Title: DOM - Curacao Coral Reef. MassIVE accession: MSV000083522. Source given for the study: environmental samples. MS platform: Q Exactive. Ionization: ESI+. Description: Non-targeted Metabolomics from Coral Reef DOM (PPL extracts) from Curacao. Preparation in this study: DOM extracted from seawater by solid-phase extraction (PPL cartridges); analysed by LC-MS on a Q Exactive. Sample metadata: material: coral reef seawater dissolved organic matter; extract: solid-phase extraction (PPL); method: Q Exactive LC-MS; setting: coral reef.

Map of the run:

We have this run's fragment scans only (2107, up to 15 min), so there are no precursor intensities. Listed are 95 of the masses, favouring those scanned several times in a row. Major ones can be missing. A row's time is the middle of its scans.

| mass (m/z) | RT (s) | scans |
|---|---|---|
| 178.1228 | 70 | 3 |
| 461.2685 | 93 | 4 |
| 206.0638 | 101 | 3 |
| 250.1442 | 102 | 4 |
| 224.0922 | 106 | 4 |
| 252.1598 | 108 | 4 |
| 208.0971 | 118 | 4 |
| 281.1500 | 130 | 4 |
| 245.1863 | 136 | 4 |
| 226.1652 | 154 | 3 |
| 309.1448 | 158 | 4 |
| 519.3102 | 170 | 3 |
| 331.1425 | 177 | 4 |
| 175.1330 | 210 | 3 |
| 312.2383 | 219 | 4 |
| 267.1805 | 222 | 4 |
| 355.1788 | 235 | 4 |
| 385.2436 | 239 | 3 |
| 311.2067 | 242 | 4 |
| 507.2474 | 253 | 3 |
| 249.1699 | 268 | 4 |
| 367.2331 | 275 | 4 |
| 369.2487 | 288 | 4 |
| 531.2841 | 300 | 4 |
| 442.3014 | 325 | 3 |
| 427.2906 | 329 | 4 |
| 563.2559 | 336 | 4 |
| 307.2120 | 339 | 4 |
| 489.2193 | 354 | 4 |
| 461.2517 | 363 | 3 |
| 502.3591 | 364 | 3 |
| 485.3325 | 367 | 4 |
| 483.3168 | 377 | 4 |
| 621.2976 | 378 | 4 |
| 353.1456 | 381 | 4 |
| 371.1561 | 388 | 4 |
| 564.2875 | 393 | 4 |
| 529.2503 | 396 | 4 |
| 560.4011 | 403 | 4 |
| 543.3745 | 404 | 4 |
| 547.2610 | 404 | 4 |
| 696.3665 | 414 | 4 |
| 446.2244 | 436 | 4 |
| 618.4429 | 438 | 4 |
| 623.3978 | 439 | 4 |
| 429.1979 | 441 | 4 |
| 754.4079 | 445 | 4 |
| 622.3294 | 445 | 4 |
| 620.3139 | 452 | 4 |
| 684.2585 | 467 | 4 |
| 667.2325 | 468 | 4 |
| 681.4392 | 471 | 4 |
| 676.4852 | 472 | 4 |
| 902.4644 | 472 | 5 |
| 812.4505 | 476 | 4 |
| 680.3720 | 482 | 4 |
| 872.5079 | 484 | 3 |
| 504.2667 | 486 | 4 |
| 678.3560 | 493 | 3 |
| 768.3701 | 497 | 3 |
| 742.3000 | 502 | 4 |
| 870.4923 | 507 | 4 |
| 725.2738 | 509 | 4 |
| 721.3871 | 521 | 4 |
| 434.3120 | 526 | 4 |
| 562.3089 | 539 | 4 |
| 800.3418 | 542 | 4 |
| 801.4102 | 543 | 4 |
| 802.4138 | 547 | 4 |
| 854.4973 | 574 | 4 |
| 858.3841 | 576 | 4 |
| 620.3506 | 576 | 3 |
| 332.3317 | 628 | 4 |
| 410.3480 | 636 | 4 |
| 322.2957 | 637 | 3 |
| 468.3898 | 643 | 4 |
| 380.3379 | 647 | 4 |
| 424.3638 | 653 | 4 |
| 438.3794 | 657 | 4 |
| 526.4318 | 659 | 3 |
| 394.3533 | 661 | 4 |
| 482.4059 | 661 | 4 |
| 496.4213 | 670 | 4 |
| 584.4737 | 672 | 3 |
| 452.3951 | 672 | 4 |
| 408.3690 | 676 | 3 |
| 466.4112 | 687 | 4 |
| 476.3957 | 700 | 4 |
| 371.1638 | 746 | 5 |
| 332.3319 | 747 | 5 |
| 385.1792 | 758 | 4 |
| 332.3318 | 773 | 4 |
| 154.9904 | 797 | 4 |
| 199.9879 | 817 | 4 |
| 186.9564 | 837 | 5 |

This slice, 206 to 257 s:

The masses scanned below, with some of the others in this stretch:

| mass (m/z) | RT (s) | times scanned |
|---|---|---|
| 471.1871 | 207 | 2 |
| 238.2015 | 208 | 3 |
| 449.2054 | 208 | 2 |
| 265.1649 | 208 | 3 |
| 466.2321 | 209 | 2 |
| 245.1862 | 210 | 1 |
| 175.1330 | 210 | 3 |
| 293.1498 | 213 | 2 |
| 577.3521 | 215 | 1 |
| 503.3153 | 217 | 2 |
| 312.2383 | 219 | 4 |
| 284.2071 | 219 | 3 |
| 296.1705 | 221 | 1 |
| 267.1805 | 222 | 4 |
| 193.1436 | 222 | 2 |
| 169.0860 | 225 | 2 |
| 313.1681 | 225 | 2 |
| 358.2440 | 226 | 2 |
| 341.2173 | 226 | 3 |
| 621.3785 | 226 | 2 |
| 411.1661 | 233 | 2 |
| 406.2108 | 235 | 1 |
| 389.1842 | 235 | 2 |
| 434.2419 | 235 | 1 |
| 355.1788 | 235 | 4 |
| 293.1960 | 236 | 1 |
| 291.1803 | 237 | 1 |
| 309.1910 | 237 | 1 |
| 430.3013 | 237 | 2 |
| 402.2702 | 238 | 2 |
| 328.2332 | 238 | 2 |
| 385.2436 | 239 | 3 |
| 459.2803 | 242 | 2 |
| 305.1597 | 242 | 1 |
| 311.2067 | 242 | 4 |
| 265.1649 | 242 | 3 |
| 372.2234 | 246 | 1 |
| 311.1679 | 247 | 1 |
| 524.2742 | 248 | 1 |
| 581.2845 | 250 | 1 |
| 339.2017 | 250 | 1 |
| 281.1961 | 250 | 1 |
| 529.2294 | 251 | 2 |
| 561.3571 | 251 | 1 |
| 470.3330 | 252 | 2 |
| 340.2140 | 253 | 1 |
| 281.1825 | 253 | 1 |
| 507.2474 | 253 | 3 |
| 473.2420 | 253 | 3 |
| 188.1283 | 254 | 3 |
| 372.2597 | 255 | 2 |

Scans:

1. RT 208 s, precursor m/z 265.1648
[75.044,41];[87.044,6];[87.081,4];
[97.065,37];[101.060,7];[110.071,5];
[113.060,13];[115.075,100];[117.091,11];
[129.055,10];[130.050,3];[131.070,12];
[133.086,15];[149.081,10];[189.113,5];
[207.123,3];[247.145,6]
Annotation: Composition C12H25O6+; not identified further. Estimated probability 1.00.
Annotated peaks:
75.044 C3H7O2+
87.044 C4H7O2+
97.065 C6H9O+
101.060 C5H9O2+
113.060 C6H9O2+
115.075 C6H11O2+
117.091 C6H13O2+
129.055 C6H9O3+
131.070 C6H11O3+
133.086 C6H13O3+
149.081 C6H13O4+
189.113 C9H17O4+

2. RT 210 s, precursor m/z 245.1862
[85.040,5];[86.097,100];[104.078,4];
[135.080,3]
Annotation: C12H25N2O3+; most likely C12H24N2O3 as [M+H]+. No structure assigned. Estimated probability 0.98. Class: Carboxylic acids and derivatives.
Annotated peaks:
85.040 C3H5N2O+
86.097 C5H12N+

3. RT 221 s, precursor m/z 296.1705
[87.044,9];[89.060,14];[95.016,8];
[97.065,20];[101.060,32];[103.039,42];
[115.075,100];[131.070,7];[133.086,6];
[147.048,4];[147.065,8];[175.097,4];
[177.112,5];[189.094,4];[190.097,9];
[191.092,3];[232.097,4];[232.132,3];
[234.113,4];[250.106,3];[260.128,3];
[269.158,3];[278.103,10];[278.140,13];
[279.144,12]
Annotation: C12H26NO7+; most likely C12H22O7 as [M+NH4]+. No structure assigned. Estimated probability 0.96.
Ranked candidates for C12H22O7 [M+NH4]+:
C=COCCOCCOCCOCCOCC(=O)O (0.14)
1,4,7,10,13,16-hexaoxacyclooctadecan-2-one, O=C1COCCOCCOCCOCCOCCO1 (0.08)
other (0.78)
Annotated peaks:
87.044 C4H7O2+
89.060 C4H9O2+
97.065 C6H9O+
101.060 C5H9O2+
103.039 C4H7O3+
115.075 C6H11O2+
131.070 C6H11O3+
133.086 C6H13O3+
147.065 C6H11O4+
175.097 C8H15O4+
177.112 C8H17O4+
279.144 C12H23O7+

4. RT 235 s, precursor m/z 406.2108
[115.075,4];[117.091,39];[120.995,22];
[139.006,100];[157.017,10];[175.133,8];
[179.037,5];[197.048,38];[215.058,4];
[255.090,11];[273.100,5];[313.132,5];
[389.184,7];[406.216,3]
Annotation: C15H36NO9S+; most likely C15H32O9S as [M+NH4]+. No structure assigned. Estimated probability 0.96.
Ranked candidates for C15H32O9S [M+NH4]+:
CC(CO)OCC(C)OCC(C)OCC(C)OCC(O)CS(=O)(=O)O (in silico) (0.06)
CC(O)COC(C)COC(C)COC(C)COCC(O)CS(=O)(=O)O (in silico) (0.04)
other (0.90)
Annotated peaks:
115.075 C6H11O2+
117.091 C6H13O2+
120.995 C3H5O3S+
139.006 C3H7O4S+
157.017 C3H9O5S+
175.133 C9H19O3+
179.037 C6H11O4S+
197.048 C6H13O5S+
273.100 C9H21O7S+
313.132 C12H25O7S+
389.184 C15H33O9S+

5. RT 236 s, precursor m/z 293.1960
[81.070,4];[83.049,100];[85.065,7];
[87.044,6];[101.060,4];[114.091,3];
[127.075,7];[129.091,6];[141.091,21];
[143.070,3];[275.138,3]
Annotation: C14H29O6+; most likely C14H28O6 as [M+H]+. No structure assigned. Estimated probability 0.91.
Annotated peaks:
83.049 C5H7O+
85.065 C5H9O+
87.044 C4H7O2+
127.075 C7H11O2+
129.091 C7H13O2+
141.091 C8H13O2+

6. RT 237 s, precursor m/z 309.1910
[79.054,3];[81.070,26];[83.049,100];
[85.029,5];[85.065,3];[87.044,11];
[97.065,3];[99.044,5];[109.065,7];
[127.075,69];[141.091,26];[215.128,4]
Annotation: Tentative composition C14H29O7+. Estimated probability 0.72.
Annotated peaks:
81.070 C6H9+
83.049 C5H7O+
85.029 C4H5O2+
87.044 C4H7O2+
99.044 C5H7O2+
109.065 C7H9O+
127.075 C7H11O2+
141.091 C8H13O2+

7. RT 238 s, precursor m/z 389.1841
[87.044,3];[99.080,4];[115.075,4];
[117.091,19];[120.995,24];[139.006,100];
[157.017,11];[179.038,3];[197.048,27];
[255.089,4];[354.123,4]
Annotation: Elutes with scan 4, and the two masses fit one molecule, C15H32O9S, as [M+NH4]+ there and [M+H]+ here. The ion is then C15H33O9S+.
Annotated peaks:
117.091 C6H13O2+
120.995 C3H5O3S+
139.006 C3H7O4S+
157.017 C3H9O5S+
197.048 C6H13O5S+
255.089 C9H19O6S+

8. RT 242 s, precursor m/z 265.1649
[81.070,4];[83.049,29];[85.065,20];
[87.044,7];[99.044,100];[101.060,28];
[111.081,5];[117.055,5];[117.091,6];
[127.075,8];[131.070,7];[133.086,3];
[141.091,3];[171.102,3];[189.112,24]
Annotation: C12H25O6+; most likely C12H24O6 as [M+H]+. No structure assigned. Estimated probability 0.79.
Annotated peaks:
81.070 C6H9+
83.049 C5H7O+
85.065 C5H9O+
87.044 C4H7O2+
99.044 C5H7O2+
101.060 C5H9O2+
111.081 C7H11O+
117.055 C5H9O3+
117.091 C6H13O2+
127.075 C7H11O2+
131.070 C6H11O3+
189.112 C9H17O4+

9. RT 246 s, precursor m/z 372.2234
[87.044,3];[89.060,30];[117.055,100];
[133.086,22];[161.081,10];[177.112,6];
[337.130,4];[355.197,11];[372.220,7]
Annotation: [M+NH4]+ of C15H30O9, probably COC(=O)COCCOCCOCCOCCOCCOCCO. Estimated probability 0.73. Class: Carboxylic acids and derivatives.
Ranked candidates for C15H30O9 [M+NH4]+:
COC(=O)COCCOCCOCCOCCOCCOCCO (0.73)
O=C(O)CCOCCOCCOCCOCCOCCOCCO (0.05)
other (0.22)
Annotated peaks:
89.060 C4H9O2+ from *CCOCCO
117.055 C5H9O3+
133.086 C6H13O3+ from *CCOCCOCCO
161.081 C7H13O4+
177.112 C8H17O4+ from *CCOCCOCCOCCO
355.197 C15H31O9+
372.220 C15H34NO9+ precursor

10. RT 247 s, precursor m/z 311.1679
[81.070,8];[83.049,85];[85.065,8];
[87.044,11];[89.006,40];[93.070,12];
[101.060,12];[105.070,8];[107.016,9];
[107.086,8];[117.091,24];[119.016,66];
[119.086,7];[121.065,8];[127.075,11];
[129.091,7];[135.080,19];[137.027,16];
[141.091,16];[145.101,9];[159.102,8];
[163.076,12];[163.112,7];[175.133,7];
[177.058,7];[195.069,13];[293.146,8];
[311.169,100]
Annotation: Tentative composition C17H27O3S+. Estimated probability 0.56.
Annotated peaks:
81.070 C6H9+
83.049 C5H7O+
85.065 C5H9O+
87.044 C4H7O2+
89.006 C3H5OS+
93.070 C7H9+
101.060 C5H9O2+
105.070 C8H9+
107.016 C3H7O2S+
107.086 C8H11+
117.091 C6H13O2+
119.016 C4H7O2S+
119.086 C9H11+
121.065 C8H9O+
127.075 C7H11O2+
129.091 C7H13O2+
135.080 C9H11O+
137.027 C4H9O3S+
141.091 C8H13O2+
145.101 C11H13+
159.102 C8H15O3+
163.076 C10H11O2+
163.112 C11H15O+
175.133 C9H19O3+
177.058 C7H13O3S+
311.169 C17H27O3S+ precursor

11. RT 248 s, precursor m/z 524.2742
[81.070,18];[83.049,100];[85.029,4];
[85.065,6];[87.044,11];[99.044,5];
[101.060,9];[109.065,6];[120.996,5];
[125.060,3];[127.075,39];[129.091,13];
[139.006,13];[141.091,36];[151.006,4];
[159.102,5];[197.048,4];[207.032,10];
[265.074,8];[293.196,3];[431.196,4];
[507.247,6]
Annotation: Tentative composition C20H46NO12S+. Estimated probability 0.88.
Annotated peaks:
81.070 C6H9+
83.049 C5H7O+
85.065 C5H9O+
87.044 C4H7O2+
99.044 C5H7O2+
101.060 C5H9O2+
109.065 C7H9O+
120.996 C3H5O3S+
127.075 C7H11O2+
129.091 C7H13O2+
139.006 C3H7O4S+
141.091 C8H13O2+
151.006 C4H7O4S+
159.102 C8H15O3+
207.032 C7H11O5S+
265.074 C10H17O6S+
507.247 C20H43O12S+

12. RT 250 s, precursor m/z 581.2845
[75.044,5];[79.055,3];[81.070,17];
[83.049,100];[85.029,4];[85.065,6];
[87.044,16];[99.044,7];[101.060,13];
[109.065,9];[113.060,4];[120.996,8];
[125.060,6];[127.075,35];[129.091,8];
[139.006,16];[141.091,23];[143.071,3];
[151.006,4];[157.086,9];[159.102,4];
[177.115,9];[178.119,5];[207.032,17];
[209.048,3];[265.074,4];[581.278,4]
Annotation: Fragments with one fitting formula: 157.086 C8H13O3+, 141.091 C8H13O2+, 129.091 C7H13O2+, 127.075 C7H11O2+, 125.060 C7H9O2+, 109.065 C7H9O+, 101.060 C5H9O2+, 99.044 C5H7O2+, 87.044 C4H7O2+, 85.065 C5H9O+, 83.049 C5H7O+, 81.070 C6H9+.

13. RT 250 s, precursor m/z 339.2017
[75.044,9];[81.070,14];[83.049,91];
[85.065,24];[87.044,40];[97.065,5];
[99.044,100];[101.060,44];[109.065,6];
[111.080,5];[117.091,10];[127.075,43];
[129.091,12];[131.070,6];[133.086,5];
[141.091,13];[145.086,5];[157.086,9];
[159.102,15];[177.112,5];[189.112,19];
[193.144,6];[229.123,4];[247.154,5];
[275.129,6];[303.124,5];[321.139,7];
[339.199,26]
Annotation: C15H31O8+; most likely C15H30O8 as [M+H]+. No structure assigned. Estimated probability 0.84.
Annotated peaks:
75.044 C3H7O2+
81.070 C6H9+
83.049 C5H7O+
85.065 C5H9O+
87.044 C4H7O2+
97.065 C6H9O+
99.044 C5H7O2+
101.060 C5H9O2+
109.065 C7H9O+
111.080 C7H11O+
117.091 C6H13O2+
127.075 C7H11O2+
129.091 C7H13O2+
131.070 C6H11O3+
133.086 C6H13O3+
141.091 C8H13O2+
145.086 C7H13O3+
157.086 C8H13O3+
159.102 C8H15O3+
177.112 C8H17O4+
189.112 C9H17O4+
193.144 C9H21O4+
247.154 C12H23O5+
339.199 C15H31O8+ precursor

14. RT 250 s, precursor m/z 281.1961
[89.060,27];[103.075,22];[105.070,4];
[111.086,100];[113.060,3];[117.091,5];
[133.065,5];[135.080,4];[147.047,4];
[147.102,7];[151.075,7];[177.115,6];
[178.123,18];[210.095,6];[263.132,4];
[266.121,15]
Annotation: C13H29O6+; most likely C13H28O6 as [M+H]+. No structure assigned. Much of the strong signal is not assigned to this ion.

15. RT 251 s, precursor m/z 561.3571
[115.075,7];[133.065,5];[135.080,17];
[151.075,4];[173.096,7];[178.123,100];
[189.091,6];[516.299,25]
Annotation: Neutral losses: C2H7N to 516.299. Fragments with one fitting formula: 135.080 C9H11O+, 115.075 C6H11O2+. Tentative formulas, best first: C28H53N2O7S+ 0.18.

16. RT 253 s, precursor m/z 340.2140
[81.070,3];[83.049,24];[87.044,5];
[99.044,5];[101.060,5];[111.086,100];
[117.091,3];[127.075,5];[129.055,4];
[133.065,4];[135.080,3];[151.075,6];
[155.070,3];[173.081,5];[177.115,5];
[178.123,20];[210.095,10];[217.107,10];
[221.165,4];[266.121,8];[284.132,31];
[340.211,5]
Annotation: Fragments with one fitting formula: 173.081 C8H13O4+, 101.060 C5H9O2+, 99.044 C5H7O2+, 87.044 C4H7O2+, 83.049 C5H7O+.

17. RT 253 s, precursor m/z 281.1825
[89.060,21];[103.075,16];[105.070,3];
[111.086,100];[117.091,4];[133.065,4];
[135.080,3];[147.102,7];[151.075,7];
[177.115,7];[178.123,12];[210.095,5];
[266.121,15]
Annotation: Fragments with one fitting formula: 147.102 C7H15O3+, 103.075 C5H11O2+, 89.060 C4H9O2+. Commonly read as 89.060 (polyethylene glycol unit), though other structures fit.

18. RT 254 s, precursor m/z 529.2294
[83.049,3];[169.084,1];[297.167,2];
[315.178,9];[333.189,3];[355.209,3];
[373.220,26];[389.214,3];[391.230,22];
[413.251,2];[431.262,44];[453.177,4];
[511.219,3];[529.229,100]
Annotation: Tentative composition C20H42NaO12S+. Another ion of the same compound would help confirm this. Estimated probability 0.76.
Annotated peaks:
83.049 C5H7O+
315.178 C14H28NaO6+
333.189 C14H30NaO7+
373.220 C17H34NaO7+
389.214 C17H34NaO8+
391.230 C17H36NaO8+
431.262 C20H40NaO8+
453.177 C17H34NaO10S+
511.219 C20H40NaO11S+
529.229 C20H42NaO12S+ precursor

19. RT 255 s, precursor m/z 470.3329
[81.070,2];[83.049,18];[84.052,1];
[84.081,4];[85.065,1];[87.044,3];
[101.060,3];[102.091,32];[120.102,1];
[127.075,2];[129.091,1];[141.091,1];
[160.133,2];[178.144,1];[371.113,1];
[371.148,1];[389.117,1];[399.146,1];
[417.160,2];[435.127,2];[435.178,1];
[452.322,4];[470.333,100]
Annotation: Neutral losses: H2O to 452.322. Tentative formulas, best first: C22H48NO9+ 0.89. Under C22H48NO9+: assigned product ions: 452.322 C22H46NO8+, 160.133 C8H18NO2+, 141.091 C8H13O2+, 127.075 C7H11O2+, 102.091 C5H12NO+, 101.060 C5H9O2+, 87.044 C4H7O2+, 84.081 C5H10N+, 83.049 C5H7O+, 81.070 C6H9+.

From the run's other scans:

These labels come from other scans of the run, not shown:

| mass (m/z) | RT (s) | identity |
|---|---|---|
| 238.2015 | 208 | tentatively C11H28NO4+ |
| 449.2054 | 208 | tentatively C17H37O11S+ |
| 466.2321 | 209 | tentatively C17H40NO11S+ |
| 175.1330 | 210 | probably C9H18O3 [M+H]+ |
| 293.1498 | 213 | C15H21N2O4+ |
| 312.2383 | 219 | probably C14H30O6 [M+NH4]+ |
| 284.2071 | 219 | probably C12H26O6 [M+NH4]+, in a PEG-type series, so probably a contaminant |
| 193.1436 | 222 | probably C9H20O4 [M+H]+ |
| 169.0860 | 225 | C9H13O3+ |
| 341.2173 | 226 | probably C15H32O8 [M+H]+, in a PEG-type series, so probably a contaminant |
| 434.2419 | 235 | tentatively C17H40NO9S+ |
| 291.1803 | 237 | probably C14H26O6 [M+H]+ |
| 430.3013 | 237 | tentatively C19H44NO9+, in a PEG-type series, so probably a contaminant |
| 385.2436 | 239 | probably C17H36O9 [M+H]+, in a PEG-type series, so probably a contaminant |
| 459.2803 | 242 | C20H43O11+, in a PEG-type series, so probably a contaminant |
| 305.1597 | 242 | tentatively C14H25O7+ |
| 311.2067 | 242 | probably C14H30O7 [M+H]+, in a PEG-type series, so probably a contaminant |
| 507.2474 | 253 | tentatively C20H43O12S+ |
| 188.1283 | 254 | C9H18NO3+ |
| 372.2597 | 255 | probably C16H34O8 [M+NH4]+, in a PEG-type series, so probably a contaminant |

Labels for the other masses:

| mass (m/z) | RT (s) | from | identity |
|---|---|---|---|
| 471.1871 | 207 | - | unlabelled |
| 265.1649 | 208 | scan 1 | C12H25O6+ |
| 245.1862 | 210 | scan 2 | probably C12H24N2O3 [M+H]+ |
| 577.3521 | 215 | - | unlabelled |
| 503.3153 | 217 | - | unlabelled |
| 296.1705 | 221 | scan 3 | probably C12H22O7 [M+NH4]+ |
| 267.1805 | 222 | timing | probably [M+H]+ of the molecule that gives 284.2071 (C12H26O6), in a PEG-type series, so probably a contaminant |
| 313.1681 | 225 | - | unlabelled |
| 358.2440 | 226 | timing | probably [M+NH4]+ of the molecule that gives 341.2173 (C15H32O8), in a PEG-type series, so probably a contaminant |
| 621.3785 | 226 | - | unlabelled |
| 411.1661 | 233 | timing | probably [M+Na]+ of the molecule that gives 389.1842 (C15H32O9S) |
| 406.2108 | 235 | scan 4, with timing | probably [M+NH4]+ of the molecule that gives 389.1842 (C15H32O9S) |
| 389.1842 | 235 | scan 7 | probably C15H32O9S [M+H]+ |
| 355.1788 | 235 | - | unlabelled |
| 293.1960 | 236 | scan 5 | probably C14H28O6 [M+H]+ |
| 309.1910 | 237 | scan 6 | tentatively C14H29O7+ |
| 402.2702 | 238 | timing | probably [M+NH4]+ of the molecule that gives 385.2436 (C17H36O9), in a PEG-type series, so probably a contaminant |
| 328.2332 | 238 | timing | probably [M+NH4]+ of the molecule that gives 311.2067 (C14H30O7), in a PEG-type series, so probably a contaminant |
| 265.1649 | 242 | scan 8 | probably C12H24O6 [M+H]+ |
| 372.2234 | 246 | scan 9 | likely COC(=O)COCCOCCOCCOCCOCCOCCO, C15H30O9 [M+NH4]+, usually a lab contaminant |
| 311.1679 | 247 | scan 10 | tentatively C17H27O3S+ |
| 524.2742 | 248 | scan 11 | tentatively C20H46NO12S+ |
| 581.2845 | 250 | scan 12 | unlabelled |
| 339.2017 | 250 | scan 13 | probably C15H30O8 [M+H]+ |
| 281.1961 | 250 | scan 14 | probably C13H28O6 [M+H]+ (the spectrum may be mixed) |
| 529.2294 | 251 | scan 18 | tentatively C20H42NaO12S+ |
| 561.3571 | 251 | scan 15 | unlabelled |
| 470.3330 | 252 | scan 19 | unlabelled |
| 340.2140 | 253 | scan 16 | unlabelled |
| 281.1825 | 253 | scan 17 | unlabelled |
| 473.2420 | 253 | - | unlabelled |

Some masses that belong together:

- At 219 s, 2 masses probably come from one molecule, C12H26O6, in a PEG-type series, so probably a contaminant: 284.2071 [M+NH4]+ and 267.1805 [M+H]+.
- At 226 s, 2 masses probably come from one molecule, C15H32O8, in a PEG-type series, so probably a contaminant: 341.2173 [M+H]+ and 358.2440 [M+NH4]+.
- At 235 s, 3 masses probably come from one molecule, C15H32O9S: 389.1842 [M+H]+, 411.1661 [M+Na]+ and 406.2108 [M+NH4]+.
- At 239 s, 2 masses probably come from one molecule, C17H36O9, in a PEG-type series, so probably a contaminant: 385.2436 [M+H]+ and 402.2702 [M+NH4]+.
- At 242 s, 2 masses probably come from one molecule, C14H30O7, in a PEG-type series, so probably a contaminant: 311.2067 [M+H]+ and 328.2332 [M+NH4]+.